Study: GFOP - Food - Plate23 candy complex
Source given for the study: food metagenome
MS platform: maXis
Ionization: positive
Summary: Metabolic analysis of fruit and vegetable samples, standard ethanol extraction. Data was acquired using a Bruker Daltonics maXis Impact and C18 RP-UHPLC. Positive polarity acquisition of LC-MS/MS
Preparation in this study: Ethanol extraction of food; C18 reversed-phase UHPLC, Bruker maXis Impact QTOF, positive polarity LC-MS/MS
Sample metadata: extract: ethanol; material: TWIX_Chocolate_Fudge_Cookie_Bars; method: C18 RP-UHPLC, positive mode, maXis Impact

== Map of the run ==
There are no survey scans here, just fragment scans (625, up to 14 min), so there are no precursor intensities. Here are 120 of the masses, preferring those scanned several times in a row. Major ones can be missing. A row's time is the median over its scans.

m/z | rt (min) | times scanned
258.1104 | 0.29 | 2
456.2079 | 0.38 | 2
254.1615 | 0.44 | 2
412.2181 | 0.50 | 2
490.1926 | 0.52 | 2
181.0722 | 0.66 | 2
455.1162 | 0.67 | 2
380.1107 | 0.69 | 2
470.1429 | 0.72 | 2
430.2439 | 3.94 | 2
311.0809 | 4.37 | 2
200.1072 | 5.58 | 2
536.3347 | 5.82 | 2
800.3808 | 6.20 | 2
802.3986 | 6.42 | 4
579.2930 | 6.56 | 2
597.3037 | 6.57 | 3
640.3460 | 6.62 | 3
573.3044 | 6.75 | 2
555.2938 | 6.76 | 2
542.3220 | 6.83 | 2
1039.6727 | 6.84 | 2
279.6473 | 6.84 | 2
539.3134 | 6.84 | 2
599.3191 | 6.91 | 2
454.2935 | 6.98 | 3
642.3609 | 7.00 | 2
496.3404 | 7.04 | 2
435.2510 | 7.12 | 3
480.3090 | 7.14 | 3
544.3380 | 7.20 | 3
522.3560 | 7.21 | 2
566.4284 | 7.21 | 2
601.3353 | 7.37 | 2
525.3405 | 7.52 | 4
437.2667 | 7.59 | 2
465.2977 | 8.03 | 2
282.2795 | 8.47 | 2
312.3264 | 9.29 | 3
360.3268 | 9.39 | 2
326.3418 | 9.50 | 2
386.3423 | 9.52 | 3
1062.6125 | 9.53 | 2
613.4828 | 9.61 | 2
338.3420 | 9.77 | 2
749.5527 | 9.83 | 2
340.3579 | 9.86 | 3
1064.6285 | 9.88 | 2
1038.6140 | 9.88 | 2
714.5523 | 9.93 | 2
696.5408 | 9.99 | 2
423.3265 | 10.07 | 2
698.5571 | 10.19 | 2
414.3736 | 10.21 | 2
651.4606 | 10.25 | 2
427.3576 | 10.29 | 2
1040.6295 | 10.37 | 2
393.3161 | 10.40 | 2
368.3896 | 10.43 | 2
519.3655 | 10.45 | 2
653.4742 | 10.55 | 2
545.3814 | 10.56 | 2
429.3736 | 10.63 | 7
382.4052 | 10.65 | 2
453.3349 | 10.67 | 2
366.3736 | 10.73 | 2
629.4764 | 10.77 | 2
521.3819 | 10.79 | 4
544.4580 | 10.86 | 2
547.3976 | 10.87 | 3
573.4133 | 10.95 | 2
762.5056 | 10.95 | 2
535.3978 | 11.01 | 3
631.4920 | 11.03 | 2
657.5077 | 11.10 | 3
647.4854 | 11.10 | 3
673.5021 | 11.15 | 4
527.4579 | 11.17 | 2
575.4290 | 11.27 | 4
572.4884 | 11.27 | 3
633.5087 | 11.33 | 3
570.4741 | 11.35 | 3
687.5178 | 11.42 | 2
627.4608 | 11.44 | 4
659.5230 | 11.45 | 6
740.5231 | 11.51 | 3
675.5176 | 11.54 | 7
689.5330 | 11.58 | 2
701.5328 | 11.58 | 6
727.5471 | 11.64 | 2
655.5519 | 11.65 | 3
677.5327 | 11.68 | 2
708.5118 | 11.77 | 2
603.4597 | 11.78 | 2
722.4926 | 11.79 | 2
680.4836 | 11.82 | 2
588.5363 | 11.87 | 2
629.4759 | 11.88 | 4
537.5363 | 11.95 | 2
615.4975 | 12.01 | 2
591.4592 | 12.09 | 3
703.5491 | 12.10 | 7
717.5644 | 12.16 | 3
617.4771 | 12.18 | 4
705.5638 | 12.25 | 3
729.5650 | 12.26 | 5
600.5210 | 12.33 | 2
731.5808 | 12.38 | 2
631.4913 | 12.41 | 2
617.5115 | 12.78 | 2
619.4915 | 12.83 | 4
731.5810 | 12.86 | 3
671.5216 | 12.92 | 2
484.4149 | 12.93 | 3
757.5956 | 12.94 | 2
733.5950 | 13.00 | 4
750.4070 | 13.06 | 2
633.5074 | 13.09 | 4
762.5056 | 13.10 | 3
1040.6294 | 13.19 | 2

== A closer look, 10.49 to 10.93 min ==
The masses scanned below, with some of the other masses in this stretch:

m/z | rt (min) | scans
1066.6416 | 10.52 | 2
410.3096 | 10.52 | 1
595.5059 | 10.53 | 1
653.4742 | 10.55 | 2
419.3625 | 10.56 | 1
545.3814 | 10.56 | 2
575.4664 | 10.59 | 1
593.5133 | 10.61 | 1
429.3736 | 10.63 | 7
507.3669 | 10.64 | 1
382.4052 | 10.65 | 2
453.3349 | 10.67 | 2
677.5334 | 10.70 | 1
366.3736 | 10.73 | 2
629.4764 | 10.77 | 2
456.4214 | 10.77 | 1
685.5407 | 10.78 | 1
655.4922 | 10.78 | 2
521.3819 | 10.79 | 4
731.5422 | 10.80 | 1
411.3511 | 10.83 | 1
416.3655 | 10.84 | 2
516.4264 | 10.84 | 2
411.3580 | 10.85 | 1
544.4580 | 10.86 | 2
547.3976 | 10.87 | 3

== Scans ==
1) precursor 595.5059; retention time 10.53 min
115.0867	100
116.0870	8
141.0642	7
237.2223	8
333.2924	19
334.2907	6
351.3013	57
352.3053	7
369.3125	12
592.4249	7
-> C35H67N2O5+; most likely C35H66N2O5 as [M+H]+. No structure assigned. Likely class: Carboxylic acids and derivatives.
Structure candidates for C35H66N2O5 [M+H]+, most likely first: CCCCC=CCCCCCCCC(=O)OC(CCCCCCCC)CCCCCCC(=O)NC(CCCN)C(=O)O, p=0.27 | CCCCCCCCCCCCCC(CC(=O)NC1CCCNC1=O)OC(=O)CC(O)CCCCCCCCCCC (in silico), p=0.05 | CCCCC=CCCCCCCCC(=O)OC(CCCCCCCCCCCCC)CC(=O)NC(CCCN)C(=O)O (in silico), p=0.04 | something else, p=0.64
Peaks: 369.3125 C21H41N2O3+ | 351.3013 C21H39N2O2+ | 237.2223 C16H29O+ | 115.0867 C5H11N2O+

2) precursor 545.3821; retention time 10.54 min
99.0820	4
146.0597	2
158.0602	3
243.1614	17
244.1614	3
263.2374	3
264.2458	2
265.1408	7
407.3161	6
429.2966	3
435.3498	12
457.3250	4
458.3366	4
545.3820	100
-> Ion formula C31H54NaO6+; adduct and structure open.

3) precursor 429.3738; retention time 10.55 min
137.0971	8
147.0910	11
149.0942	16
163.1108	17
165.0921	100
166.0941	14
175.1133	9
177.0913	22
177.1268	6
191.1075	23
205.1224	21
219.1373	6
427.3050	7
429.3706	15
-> Ion formula C29H49O2+; adduct and structure open. Likely class: Prenol lipids. This scan alone may not settle the call.
Structure candidates for C29H48O2 [M+H]+, most likely first: Cc1c(C)c2c(c(C)c1O)CCC(C)(C=CCC(C)CCCC(C)CCCC(C)C)O2, p=0.23 | something else, p=0.77
Peaks: 429.3706 C29H49O2+ precursor | 205.1224 C13H17O2+ | 191.1075 C12H15O2+ | 177.0913 C11H13O2+ | 165.0921 C10H13O2+ | 137.0971 C9H13O+

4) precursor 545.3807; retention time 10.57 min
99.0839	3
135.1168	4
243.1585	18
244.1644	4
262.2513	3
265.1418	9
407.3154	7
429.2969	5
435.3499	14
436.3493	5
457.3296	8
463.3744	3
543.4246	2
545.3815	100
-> Ion formula C31H54NaO6+; adduct and structure open.

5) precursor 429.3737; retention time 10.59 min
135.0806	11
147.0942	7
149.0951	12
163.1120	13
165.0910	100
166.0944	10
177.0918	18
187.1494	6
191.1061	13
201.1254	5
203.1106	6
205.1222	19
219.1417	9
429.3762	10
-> C29H49O2+; most likely C29H48O2 as [M+H]+. No structure assigned.
Peaks: 429.3762 C29H49O2+ precursor | 205.1222 C13H17O2+ | 187.1494 C14H19+ | 177.0918 C11H13O2+ | 165.0910 C10H13O2+ | 163.1120 C11H15O+ | 135.0806 C9H11O+

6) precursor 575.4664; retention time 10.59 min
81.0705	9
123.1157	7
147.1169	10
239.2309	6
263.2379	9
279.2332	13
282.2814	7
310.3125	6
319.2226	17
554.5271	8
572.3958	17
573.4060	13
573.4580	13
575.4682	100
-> Low-mass fragments fit 147.1169 C11H15+, 81.0705 C6H9+.

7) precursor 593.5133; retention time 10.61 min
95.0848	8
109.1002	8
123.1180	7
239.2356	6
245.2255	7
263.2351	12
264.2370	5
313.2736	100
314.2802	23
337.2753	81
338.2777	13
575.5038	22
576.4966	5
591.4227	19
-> Mass differences fit H2O to 575.5038. Candidate ion formulas, none certain: C37H69O5+, score 0.93. Assuming C37H69O5+: assigned ions: 575.5038 C37H67O4+, 337.2753 C21H37O3+, 313.2736 C19H37O3+, 123.1180 C9H15+, 95.0848 C7H11+.

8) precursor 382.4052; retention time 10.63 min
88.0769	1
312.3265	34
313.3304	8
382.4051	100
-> C25H52NO+; most likely C25H51NO as [M+H]+. No structure assigned. Likely class: Fatty Acyls.
Structure candidates for C25H51NO [M+H]+, most likely first: amylamine-C20:0, CCCCCCCCCCCCCCCCCCCC(=O)NCCCCC, p=0.14 | CCCCCCCCCCCCCCCCCCCC(=O)NCC(C)CC (in silico), p=0.06 | CCCCCCCCCCCCCCCCCCCC(=O)NCCC(C)C (in silico), p=0.03 | something else, p=0.77
Peaks: 382.4051 C25H52NO+ precursor | 312.3265 C20H42NO+ (loss of C5H10) | 88.0769 C4H10NO+

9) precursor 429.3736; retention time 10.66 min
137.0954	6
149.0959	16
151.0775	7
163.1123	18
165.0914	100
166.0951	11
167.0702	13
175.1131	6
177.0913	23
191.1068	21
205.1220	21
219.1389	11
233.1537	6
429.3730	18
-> Tentative composition C29H49O2+.
Peaks: 429.3730 C29H49O2+ precursor | 233.1537 C15H21O2+ | 219.1389 C14H19O2+ | 205.1220 C13H17O2+ | 191.1068 C12H15O2+ | 177.0913 C11H13O2+ | 175.1131 C12H15O+ | 165.0914 C10H13O2+ | 163.1123 C11H15O+ | 149.0959 C10H13O+

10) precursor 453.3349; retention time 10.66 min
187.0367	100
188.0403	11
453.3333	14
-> Tentative composition C28H46NaO3+.
Structure candidates for C28H46O3 [M+Na]+, most likely first: Cc1c(O)cc2c(c1C=O)OC(C)(CCCC(C)CCCC(C)CCCC(C)C)CC2, p=0.11 | Cc1cc(O)c(C=O)c2c1OC(C)(CCCC(C)CCCC(C)CCCC(C)C)CC2, p=0.10 | CC(=O)c1c(O)ccc2c1OC(C)(CCCC(C)CCCC(C)CCCC(C)C)CC2, p=0.06 | CC(=O)c1cc2c(cc1O)OC(C)(CCCC(C)CCCC(C)CCCC(C)C)CC2, p=0.04 | something else, p=0.69
Peaks: 453.3333 C28H46NaO3+ precursor | 187.0367 C9H8NaO3+

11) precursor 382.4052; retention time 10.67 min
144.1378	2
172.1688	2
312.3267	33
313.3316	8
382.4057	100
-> [M+H]+ of C25H51NO; probably amylamine-C20:0, CCCCCCCCCCCCCCCCCCCC(=O)NCCCCC or a near isomer.
Structure candidates for C25H51NO [M+H]+, most likely first: amylamine-C20:0, CCCCCCCCCCCCCCCCCCCC(=O)NCCCCC, p=0.23 | CCCCCCCCCCCCCCCCCCCC(=O)NCC(C)CC (in silico), p=0.05 | CCCCCCCCCCCCCCCCCCCC(=O)NCCC(C)C (in silico), p=0.03 | something else, p=0.69
Peaks: 382.4057 C25H52NO+ precursor | 312.3267 C20H42NO+ (loss of C5H10) | 144.1378 C8H18NO+

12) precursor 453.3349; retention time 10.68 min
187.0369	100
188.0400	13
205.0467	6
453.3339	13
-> Tentative composition C28H46NaO3+.
Structure candidates for C28H46O3 [M+Na]+, most likely first: Cc1c(O)cc2c(c1C=O)OC(C)(CCCC(C)CCCC(C)CCCC(C)C)CC2, p=0.11 | Cc1cc(O)c(C=O)c2c1OC(C)(CCCC(C)CCCC(C)CCCC(C)C)CC2, p=0.10 | CC(=O)c1c(O)ccc2c1OC(C)(CCCC(C)CCCC(C)CCCC(C)C)CC2, p=0.06 | CC(=O)c1cc2c(cc1O)OC(C)(CCCC(C)CCCC(C)CCCC(C)C)CC2, p=0.04 | something else, p=0.69
Peaks: 453.3339 C28H46NaO3+ precursor | 187.0369 C9H8NaO3+

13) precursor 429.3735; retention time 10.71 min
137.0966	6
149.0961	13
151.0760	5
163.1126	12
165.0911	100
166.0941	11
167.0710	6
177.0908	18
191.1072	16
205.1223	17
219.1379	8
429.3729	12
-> Tentative composition C29H49O2+.
Peaks: 429.3729 C29H49O2+ precursor | 219.1379 C14H19O2+ | 205.1223 C13H17O2+ | 191.1072 C12H15O2+ | 177.0908 C11H13O2+ | 165.0911 C10H13O2+ | 163.1126 C11H15O+ | 151.0760 C9H11O2+ | 149.0961 C10H13O+ | 137.0966 C9H13O+

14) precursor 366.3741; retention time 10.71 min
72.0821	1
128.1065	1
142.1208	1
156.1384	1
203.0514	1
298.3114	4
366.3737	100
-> Mass differences fit C5H8 to 298.3114. Low-mass fragments fit 156.1384 C9H18NO+. Candidate ion formulas, none certain: C24H48NO+, score 0.40.

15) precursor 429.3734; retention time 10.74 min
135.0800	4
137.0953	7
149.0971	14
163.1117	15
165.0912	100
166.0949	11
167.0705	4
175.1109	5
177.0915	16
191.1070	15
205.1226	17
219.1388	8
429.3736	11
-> C29H49O2+; most likely C29H48O2 as [M+H]+. No structure assigned.
Peaks: 429.3736 C29H49O2+ precursor | 219.1388 C14H19O2+ | 205.1226 C13H17O2+ | 191.1070 C12H15O2+ | 177.0915 C11H13O2+ | 165.0912 C10H13O2+ | 163.1117 C11H15O+ | 149.0971 C10H13O+ | 135.0800 C9H11O+

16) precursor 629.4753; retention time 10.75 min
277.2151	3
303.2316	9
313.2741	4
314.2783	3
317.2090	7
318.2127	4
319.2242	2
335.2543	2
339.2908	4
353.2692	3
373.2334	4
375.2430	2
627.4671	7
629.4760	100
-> Tentative composition C37H66NaO6+.

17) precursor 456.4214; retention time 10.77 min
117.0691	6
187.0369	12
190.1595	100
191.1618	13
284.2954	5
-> Candidate ion formulas, none certain: C31H54NO+, score 0.53. The first would be C31H53NO as [M+H]+. Assuming C31H54NO+: fragments: 284.2954 C18H38NO+, 190.1595 C13H20N+.

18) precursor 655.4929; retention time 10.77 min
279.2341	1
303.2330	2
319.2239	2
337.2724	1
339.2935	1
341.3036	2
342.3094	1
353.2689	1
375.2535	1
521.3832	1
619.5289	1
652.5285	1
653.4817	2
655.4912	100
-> Tentative composition C39H68NaO6+. This scan alone may not settle the call.

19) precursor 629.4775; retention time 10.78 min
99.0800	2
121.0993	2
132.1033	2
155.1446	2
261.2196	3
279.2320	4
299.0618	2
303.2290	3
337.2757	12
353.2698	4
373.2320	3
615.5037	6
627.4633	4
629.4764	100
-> C37H66NaO6+; most likely C37H66O6 as [M+Na]+. No structure assigned. This scan alone may not settle the call.
Peaks: 629.4764 C37H66NaO6+ precursor | 353.2698 C21H37O4+ | 337.2757 C21H37O3+ | 279.2320 C18H31O2+ | 261.2196 C16H30NaO+ | 99.0800 C6H11O+

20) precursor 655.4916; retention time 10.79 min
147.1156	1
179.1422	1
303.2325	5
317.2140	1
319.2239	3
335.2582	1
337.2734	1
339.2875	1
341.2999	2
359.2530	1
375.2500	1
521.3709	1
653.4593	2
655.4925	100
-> Tentative composition C39H68NaO6+.

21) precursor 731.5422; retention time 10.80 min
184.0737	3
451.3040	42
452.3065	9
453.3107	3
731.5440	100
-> C42H76NaO8+; most likely C42H76O8 as [M+Na]+. No structure assigned.
Structure candidates for C42H76O8 [M+Na]+, most likely first: CCCCCC=CCC=CCCCCCCCC(=O)OC1OC(COC(=O)CCCCCCCCCCCCCCCCC)C(O)C(O)C1O (in silico), p=0.17 | something else, p=0.83
Peaks: 731.5440 C42H76NaO8+ precursor | 451.3040 C24H44NaO6+

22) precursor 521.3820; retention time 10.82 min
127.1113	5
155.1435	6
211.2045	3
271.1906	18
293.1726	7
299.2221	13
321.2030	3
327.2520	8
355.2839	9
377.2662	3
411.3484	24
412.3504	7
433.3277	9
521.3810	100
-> C29H54NaO6+; most likely C29H54O6 as [M+Na]+. No structure assigned. Likely class: Glycerolipids.
Peaks: 521.3810 C29H54NaO6+ precursor | 411.3484 C25H47O4+ | 377.2662 C21H38NaO4+ | 355.2839 C19H40NaO4+ | 327.2520 C17H36NaO4+ | 299.2221 C17H31O4+ | 293.1726 C15H26NaO4+ | 271.1906 C15H27O4+ | 155.1435 C10H19O+ | 127.1113 C8H15O+

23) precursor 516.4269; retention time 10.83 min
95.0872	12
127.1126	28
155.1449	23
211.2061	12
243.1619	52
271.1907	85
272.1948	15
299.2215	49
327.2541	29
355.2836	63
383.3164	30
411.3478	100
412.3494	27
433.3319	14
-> Elutes with scan 22, and the two masses fit one molecule, C29H54O6, as [M+Na]+ there and [M+NH4]+ here. That would make the ion C29H58NO6+.
Peaks: 411.3478 C25H47O4+ | 383.3164 C23H43O4+ | 327.2541 C19H35O4+ | 299.2215 C17H31O4+ | 271.1907 C15H27O4+ | 243.1619 C16H21NO+• | 211.2061 C14H27O+ | 127.1126 C8H15O+

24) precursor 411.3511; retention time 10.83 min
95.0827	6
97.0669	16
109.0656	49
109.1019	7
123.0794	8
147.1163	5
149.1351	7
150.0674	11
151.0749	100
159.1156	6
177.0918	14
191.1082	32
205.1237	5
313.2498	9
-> Low-mass fragments fit 109.1019 C8H13+, 109.0656 C7H9O+.

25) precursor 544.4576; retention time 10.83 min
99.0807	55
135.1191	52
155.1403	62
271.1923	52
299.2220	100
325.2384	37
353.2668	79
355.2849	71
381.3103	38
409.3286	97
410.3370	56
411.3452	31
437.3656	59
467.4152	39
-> C31H62NO6+; most likely C31H58O6 as [M+NH4]+. No structure assigned.

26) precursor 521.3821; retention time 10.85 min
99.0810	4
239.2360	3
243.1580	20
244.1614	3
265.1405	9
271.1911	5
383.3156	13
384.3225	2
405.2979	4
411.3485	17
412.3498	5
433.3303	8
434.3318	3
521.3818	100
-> Tentative composition C29H54NaO6+.
Peaks: 521.3818 C29H54NaO6+ precursor | 433.3303 C25H46NaO4+ (loss of C4H8O2) | 411.3485 C25H47O4+ | 405.2979 C23H42NaO4+ | 383.3156 C23H43O4+ | 271.1911 C15H27O4+ | 243.1580 C11H24NaO4+ | 99.0810 C6H11O+

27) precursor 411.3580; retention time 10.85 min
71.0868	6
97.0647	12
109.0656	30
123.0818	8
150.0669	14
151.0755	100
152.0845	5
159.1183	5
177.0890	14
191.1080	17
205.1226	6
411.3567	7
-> Low-mass fragments fit 109.0656 C7H9O+, 97.0647 C6H9O+.

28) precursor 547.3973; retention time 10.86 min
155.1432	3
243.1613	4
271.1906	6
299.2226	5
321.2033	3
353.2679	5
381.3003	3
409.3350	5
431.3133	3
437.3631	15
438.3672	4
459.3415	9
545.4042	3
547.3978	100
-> Tentative composition C31H56NaO6+.
Peaks: 547.3978 C31H56NaO6+ precursor | 437.3631 C27H49O4+ | 431.3133 C25H44NaO4+ | 381.3003 C23H41O4+ | 353.2679 C19H38NaO4+ | 299.2226 C17H31O4+ | 271.1906 C15H27O4+ | 155.1432 C10H19O+

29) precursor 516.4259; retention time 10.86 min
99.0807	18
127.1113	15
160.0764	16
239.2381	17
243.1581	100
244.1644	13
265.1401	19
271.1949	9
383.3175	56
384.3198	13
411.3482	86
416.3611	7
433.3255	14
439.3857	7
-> Appears at about the same time as scan 22, and together they fit one molecule, C29H54O6, as [M+Na]+ there and [M+NH4]+ here. So this ion is probably C29H58NO6+.
Peaks: 411.3482 C25H47O4+ | 383.3175 C23H43O4+ | 239.2381 C16H31O+ | 160.0764 C10H10NO+ | 127.1113 C8H15O+ | 99.0807 C6H11O+

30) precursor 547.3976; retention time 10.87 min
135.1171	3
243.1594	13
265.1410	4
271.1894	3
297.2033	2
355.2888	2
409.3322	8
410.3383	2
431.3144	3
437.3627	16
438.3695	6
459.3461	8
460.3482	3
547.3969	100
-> Tentative composition C31H56NaO6+.
Peaks: 547.3969 C31H56NaO6+ precursor | 459.3461 C27H48NaO4+ (loss of C4H8O2) | 431.3144 C25H44NaO4+ | 409.3322 C25H45O4+ | 271.1894 C13H28NaO4+ | 265.1410 C13H22NaO4+ | 243.1594 C13H23O4+ | 135.1171 C10H15+

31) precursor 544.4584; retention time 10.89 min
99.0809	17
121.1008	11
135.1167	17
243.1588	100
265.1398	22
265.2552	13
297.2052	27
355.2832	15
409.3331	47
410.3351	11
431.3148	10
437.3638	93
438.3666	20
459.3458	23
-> Tentative composition C31H62NO6+.

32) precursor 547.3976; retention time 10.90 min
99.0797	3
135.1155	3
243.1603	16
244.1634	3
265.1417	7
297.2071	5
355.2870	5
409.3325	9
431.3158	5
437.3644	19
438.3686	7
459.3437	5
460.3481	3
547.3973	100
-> Tentative composition C31H56NaO6+.
Peaks: 547.3973 C31H56NaO6+ precursor | 437.3644 C27H49O4+ | 431.3158 C25H44NaO4+ | 409.3325 C25H45O4+ | 297.2071 C17H29O4+ | 265.1417 C13H22NaO4+ | 243.1603 C13H23O4+

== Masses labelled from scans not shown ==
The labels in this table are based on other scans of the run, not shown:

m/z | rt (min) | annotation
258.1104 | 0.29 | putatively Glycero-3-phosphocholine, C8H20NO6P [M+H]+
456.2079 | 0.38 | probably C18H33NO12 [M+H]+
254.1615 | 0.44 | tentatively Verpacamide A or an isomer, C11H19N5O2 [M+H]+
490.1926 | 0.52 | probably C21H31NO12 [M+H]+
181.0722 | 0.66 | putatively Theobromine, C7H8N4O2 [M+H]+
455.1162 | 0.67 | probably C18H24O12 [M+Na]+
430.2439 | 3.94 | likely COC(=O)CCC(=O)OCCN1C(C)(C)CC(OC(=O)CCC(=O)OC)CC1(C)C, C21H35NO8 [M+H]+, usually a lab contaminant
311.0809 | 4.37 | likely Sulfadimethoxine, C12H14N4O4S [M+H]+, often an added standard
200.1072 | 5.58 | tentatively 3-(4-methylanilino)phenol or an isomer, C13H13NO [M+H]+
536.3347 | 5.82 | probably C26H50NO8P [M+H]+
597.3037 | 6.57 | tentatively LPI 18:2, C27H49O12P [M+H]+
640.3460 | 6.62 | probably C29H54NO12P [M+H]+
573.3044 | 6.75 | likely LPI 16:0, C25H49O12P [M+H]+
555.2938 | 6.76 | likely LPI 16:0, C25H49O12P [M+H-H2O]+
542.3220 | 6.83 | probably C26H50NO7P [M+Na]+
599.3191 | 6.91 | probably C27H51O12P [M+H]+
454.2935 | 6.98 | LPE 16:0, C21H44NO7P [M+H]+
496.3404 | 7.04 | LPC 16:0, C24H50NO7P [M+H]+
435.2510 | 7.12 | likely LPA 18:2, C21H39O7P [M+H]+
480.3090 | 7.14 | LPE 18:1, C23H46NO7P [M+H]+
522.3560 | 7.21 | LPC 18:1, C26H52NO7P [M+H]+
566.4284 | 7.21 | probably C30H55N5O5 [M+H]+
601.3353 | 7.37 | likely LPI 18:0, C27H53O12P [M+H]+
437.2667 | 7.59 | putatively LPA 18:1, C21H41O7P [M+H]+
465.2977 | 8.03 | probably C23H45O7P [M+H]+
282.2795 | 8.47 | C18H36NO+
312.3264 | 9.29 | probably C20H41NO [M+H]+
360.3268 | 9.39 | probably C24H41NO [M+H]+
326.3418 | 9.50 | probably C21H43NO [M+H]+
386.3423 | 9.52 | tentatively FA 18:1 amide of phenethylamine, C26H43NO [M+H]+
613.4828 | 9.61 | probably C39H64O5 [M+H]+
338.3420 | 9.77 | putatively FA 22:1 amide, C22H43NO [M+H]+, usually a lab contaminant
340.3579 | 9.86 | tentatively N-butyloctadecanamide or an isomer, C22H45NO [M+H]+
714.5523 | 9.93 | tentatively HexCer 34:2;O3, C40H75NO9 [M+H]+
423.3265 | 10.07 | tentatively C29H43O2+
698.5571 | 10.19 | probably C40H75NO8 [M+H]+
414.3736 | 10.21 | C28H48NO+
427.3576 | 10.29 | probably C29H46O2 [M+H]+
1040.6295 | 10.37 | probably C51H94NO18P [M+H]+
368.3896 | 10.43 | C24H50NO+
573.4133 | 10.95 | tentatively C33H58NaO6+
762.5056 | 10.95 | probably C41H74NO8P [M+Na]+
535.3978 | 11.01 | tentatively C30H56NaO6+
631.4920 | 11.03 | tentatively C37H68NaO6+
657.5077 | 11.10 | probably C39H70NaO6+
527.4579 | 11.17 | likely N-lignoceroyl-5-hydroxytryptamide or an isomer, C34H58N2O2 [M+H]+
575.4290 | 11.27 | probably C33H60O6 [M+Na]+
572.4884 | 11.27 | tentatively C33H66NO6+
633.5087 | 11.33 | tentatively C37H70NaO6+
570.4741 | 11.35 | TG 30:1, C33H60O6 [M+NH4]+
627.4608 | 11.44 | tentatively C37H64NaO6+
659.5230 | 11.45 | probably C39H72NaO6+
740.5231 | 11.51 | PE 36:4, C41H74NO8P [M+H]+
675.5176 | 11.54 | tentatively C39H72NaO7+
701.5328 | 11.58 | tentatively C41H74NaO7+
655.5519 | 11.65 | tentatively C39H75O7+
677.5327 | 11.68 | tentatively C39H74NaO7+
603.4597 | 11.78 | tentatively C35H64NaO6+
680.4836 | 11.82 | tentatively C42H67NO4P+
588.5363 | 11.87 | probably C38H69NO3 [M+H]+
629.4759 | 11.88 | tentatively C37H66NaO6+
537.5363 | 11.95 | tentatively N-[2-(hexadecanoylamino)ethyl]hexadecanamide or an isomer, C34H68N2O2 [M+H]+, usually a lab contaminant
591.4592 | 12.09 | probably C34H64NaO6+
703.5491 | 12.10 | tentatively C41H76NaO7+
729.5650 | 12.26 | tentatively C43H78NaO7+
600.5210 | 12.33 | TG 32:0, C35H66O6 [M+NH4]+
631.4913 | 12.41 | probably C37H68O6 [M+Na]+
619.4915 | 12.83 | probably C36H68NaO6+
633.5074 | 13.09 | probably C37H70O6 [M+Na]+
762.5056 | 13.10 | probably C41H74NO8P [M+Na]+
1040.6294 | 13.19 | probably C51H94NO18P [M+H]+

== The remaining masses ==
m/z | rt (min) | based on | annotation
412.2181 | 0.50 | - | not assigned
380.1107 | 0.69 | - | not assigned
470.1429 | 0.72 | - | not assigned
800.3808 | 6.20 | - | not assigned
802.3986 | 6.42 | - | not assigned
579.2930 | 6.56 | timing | probably [M+H-H2O]+ of the molecule that gives 597.3037 (tentatively LPI 18:2)
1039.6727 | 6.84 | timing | probably [2M+H]+ of the molecule that gives 542.3220 (C26H50NO7P)
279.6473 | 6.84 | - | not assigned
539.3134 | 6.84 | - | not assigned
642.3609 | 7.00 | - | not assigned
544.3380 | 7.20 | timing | probably [M+Na]+ of the molecule that gives 522.3560 (LPC 18:1)
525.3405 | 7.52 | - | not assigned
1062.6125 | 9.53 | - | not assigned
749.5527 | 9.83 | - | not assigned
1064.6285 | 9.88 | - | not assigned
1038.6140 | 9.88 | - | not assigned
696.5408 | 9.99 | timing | probably [M+H-H2O]+ of the molecule that gives 714.5523 (tentatively HexCer 34:2;O3)
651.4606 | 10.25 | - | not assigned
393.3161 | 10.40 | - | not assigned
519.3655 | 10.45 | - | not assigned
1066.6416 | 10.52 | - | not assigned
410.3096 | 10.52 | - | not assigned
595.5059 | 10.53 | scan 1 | probably C35H66N2O5 [M+H]+
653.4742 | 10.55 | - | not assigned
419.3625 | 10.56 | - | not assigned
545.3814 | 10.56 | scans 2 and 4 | probably C31H54NaO6+
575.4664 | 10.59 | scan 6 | not assigned
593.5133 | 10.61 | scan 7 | not assigned
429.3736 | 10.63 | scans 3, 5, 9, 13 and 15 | probably C29H48O2 [M+H]+
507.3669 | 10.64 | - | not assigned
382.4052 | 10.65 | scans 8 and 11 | likely amylamine-C20:0 or an isomer, C25H51NO [M+H]+
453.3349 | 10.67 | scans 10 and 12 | tentatively C28H46NaO3+
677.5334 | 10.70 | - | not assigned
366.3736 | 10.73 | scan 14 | not assigned
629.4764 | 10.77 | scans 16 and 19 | probably C37H66O6 [M+Na]+
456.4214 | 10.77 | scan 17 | not assigned
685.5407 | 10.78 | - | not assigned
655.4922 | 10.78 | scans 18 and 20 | tentatively C39H68NaO6+
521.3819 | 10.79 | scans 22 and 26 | probably C29H54O6 [M+Na]+
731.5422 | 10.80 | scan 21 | probably C42H76O8 [M+Na]+
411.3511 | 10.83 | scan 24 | not assigned
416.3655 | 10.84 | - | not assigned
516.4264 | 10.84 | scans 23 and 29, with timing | probably [M+NH4]+ of the molecule that gives 521.3819 (C29H54O6)
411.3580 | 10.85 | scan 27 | not assigned
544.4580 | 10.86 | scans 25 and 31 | probably C31H58O6 [M+NH4]+
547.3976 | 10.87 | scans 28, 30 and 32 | tentatively C31H56NaO6+
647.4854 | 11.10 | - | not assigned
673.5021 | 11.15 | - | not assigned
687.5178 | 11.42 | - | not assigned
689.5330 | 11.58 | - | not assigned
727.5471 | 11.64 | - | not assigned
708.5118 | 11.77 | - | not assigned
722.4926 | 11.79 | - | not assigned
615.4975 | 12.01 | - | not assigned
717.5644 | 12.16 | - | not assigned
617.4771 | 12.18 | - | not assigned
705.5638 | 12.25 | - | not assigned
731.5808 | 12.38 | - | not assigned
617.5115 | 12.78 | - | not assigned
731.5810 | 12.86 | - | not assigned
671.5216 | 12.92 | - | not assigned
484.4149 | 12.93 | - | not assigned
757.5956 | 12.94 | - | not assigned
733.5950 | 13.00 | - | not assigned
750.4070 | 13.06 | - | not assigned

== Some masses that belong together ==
- At 6.57 min, 2 masses probably come from one molecule, tentatively LPI 18:2 (C27H49O12P): 597.3037 [M+H]+ and 579.2930 [M+H-H2O]+.
- At 6.83 min, 2 masses probably come from one molecule, C26H50NO7P: 542.3220 [M+Na]+ and 1039.6727 [2M+H]+.
- At 7.21 min, 2 masses probably come from one molecule, LPC 18:1 (C26H52NO7P): 522.3560 [M+H]+ and 544.3380 [M+Na]+.
- At 9.93 min, 2 masses probably come from one molecule, tentatively HexCer 34:2;O3 (C40H75NO9): 714.5523 [M+H]+ and 696.5408 [M+H-H2O]+.
- At 10.79 min, 2 masses probably come from one molecule, C29H54O6: 521.3819 [M+Na]+ and 516.4264 [M+NH4]+.